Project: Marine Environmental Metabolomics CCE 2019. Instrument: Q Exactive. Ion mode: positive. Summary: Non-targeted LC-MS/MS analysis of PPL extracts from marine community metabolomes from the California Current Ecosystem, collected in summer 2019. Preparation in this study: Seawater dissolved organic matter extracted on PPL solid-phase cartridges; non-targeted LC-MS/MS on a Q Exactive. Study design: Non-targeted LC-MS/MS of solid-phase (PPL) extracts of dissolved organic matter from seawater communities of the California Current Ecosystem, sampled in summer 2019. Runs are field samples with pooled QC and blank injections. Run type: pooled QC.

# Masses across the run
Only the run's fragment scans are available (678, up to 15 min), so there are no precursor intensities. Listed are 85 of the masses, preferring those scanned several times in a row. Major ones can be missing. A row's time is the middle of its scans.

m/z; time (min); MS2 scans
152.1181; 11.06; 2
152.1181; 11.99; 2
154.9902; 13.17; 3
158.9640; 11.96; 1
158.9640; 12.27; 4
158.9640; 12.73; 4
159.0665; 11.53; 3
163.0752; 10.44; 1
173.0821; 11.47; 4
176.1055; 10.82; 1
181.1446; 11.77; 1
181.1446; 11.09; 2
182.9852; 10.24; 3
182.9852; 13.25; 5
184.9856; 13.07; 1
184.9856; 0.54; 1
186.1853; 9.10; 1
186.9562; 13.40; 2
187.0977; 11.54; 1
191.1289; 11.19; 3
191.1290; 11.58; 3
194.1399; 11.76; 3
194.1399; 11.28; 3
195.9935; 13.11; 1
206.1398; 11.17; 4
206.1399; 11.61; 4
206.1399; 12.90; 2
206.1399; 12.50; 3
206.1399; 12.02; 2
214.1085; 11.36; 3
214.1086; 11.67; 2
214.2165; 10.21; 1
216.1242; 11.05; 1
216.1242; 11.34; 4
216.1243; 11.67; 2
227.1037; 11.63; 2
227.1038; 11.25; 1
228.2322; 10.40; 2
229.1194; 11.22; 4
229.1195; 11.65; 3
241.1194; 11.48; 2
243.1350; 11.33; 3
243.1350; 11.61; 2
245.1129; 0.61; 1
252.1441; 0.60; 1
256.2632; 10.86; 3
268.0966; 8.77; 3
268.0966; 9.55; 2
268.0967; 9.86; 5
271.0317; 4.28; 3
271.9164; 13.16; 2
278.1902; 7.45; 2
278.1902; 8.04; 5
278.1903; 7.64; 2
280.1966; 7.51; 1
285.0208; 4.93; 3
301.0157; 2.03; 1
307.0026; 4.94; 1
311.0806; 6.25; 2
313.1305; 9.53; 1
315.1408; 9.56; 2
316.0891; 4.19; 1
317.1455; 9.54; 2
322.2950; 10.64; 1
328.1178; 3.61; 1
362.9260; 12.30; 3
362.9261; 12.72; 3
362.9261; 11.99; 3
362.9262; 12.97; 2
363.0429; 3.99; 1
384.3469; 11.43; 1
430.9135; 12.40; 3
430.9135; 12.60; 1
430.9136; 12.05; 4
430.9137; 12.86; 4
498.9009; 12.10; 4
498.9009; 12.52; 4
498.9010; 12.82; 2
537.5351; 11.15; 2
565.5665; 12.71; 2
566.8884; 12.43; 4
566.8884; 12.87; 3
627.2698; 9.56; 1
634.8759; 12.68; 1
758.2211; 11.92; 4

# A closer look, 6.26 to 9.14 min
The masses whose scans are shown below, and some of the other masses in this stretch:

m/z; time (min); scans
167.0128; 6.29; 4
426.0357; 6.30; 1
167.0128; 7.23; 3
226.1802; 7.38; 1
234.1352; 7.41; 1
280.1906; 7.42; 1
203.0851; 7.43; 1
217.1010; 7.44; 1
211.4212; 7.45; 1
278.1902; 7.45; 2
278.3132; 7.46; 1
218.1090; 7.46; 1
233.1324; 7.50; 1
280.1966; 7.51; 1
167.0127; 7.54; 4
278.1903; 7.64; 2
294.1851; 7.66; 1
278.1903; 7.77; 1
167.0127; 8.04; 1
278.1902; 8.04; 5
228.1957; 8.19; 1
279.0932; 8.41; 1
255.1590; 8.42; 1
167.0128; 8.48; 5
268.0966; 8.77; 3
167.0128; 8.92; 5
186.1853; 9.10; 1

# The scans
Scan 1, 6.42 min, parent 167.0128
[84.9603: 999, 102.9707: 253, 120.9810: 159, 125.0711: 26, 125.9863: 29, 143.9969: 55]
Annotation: Reads as inorganic or metal-containing ion.

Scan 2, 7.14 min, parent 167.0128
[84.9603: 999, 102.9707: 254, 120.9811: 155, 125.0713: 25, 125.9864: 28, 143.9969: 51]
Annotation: Reads as inorganic or metal-containing ion.

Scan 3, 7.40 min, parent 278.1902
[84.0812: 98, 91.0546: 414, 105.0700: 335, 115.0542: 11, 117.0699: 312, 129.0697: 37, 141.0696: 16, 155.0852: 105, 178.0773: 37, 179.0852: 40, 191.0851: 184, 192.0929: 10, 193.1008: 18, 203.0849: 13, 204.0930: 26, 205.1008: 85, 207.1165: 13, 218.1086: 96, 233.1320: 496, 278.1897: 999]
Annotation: Ion formula C20H24N+; adduct and structure open. Likely class: Dibenzocycloheptenes.
Peaks:
  278.1897 = C20H24N+ precursor
  191.0851 = C15H11+
  179.0852 = C14H11+
  155.0852 = C12H11+
  129.0697 = C10H9+
  117.0699 = C9H9+
  105.0700 = C8H9+
  91.0546 = C7H7+
  84.0812 = C5H10N+

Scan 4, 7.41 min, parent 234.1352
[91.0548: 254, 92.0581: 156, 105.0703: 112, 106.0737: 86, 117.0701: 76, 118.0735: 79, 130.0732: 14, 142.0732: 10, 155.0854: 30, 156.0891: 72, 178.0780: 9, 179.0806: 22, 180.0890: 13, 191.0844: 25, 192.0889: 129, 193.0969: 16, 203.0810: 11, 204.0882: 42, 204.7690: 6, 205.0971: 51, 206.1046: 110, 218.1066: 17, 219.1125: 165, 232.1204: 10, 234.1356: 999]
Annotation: Ion formula C18H17+; adduct and structure open. What was isolated is the M+1 isotope of that ion.

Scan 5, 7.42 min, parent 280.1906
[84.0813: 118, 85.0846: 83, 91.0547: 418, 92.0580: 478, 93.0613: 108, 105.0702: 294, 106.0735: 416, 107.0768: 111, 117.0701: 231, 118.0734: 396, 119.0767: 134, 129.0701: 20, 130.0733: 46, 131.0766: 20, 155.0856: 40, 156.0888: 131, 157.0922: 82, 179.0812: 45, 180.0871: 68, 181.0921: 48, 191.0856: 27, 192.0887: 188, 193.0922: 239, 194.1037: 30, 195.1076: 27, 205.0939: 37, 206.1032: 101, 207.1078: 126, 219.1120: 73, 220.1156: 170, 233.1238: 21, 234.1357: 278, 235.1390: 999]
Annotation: Small ions: 117.0701 C9H9+, 105.0702 C8H9+, 91.0547 C7H7+, 84.0813 C5H10N+.

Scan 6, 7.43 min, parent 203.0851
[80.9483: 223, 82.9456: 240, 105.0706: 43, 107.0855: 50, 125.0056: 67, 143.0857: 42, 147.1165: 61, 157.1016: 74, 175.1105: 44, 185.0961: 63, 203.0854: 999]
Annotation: Small ions: 107.0855 C8H11+.

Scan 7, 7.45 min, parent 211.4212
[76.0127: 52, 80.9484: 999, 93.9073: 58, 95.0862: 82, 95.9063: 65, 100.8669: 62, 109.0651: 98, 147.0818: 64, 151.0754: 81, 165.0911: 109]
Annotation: No annotation.

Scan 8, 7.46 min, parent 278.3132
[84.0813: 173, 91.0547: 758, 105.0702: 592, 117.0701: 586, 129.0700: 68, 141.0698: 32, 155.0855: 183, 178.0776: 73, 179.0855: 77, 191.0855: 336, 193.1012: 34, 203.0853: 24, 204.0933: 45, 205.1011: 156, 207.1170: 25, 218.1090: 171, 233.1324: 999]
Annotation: Not annotated.

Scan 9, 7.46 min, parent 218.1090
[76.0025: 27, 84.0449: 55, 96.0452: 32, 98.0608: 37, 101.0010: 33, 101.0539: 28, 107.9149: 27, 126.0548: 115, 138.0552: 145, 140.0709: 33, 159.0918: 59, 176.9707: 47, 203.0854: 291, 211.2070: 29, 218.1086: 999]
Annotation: Not annotated.

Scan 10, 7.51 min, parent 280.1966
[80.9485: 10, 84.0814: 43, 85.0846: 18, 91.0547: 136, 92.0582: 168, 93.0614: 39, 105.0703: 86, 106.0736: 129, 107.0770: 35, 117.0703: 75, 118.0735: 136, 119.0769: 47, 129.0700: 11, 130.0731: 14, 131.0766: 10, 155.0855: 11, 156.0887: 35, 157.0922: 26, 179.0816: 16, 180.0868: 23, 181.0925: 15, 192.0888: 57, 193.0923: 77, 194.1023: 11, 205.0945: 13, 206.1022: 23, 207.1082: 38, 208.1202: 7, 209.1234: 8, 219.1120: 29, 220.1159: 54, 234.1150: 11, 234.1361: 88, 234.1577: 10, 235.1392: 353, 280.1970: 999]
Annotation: Best ion formula, uncertain: C20H24N+. What was isolated is the M+2 isotope of that ion.

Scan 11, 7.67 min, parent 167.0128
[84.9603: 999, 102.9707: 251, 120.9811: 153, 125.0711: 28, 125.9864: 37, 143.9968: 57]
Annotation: Reads as inorganic or metal-containing ion.

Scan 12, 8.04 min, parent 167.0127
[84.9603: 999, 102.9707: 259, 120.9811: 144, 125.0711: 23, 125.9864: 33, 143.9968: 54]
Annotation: Reads as inorganic or metal-containing ion.

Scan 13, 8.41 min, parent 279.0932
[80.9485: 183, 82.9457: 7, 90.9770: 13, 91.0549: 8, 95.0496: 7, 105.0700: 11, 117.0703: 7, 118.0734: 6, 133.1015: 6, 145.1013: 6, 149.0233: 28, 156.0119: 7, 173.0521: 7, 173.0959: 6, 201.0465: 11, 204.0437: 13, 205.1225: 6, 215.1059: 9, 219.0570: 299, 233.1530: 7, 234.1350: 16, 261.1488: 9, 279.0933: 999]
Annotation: Ion formula C18H16OP+; adduct and structure open.

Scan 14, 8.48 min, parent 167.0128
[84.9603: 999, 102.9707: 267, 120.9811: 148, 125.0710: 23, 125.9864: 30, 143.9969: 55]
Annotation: Reads as inorganic or metal-containing ion.

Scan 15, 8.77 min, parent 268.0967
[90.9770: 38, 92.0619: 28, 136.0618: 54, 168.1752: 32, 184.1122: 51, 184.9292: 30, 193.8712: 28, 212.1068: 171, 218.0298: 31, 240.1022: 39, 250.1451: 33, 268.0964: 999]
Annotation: Ion formula C16H14NO3+; adduct and structure open. Likely class: Coumarins and derivatives. This scan alone may not settle the call.
Peaks:
  268.0964 = C16H14NO3+ precursor
  240.1022 = C15H14NO2+
  212.1068 = C14H14NO+
  184.1122 = C13H14N+
  92.0619 = C7H8+•

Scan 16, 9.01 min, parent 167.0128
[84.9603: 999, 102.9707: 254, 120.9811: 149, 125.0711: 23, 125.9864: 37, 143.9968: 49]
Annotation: Reads as inorganic or metal-containing ion.

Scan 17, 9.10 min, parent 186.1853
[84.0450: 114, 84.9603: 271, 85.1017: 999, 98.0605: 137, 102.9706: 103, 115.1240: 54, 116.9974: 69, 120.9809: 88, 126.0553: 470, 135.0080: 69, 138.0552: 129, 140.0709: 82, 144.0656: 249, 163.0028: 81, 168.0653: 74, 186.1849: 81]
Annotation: Ion formula C11H24NO+; adduct and structure open.

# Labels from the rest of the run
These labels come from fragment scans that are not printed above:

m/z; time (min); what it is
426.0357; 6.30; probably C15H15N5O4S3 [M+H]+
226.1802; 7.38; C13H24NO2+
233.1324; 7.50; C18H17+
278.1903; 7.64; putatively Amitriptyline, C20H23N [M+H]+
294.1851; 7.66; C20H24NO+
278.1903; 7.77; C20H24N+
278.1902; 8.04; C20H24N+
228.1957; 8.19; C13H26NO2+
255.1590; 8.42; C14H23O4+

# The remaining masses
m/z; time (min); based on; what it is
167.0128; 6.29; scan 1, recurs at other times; probably an inorganic or metal-containing ion (perhaps background, or a peak's tail)
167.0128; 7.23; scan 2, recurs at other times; probably an inorganic or metal-containing ion (perhaps background, or a peak's tail)
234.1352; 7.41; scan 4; perhaps an isotope peak of C18H17+
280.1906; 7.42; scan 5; unassigned
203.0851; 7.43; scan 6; unassigned
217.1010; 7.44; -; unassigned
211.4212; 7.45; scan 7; unassigned
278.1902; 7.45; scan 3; C20H24N+
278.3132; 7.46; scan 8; unassigned
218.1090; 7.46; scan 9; unassigned
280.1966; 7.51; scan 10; perhaps an isotope peak of C20H24N+
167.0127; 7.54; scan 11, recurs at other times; probably an inorganic or metal-containing ion (perhaps background, or a peak's tail)
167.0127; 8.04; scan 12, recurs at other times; probably an inorganic or metal-containing ion (perhaps background, or a peak's tail)
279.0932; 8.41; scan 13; probably C18H16OP+
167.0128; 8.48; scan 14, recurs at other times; probably an inorganic or metal-containing ion (perhaps background, or a peak's tail)
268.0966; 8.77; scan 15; probably C16H14NO3+
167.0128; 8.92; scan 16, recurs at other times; probably an inorganic or metal-containing ion (perhaps background, or a peak's tail)
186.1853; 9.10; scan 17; probably C11H24NO+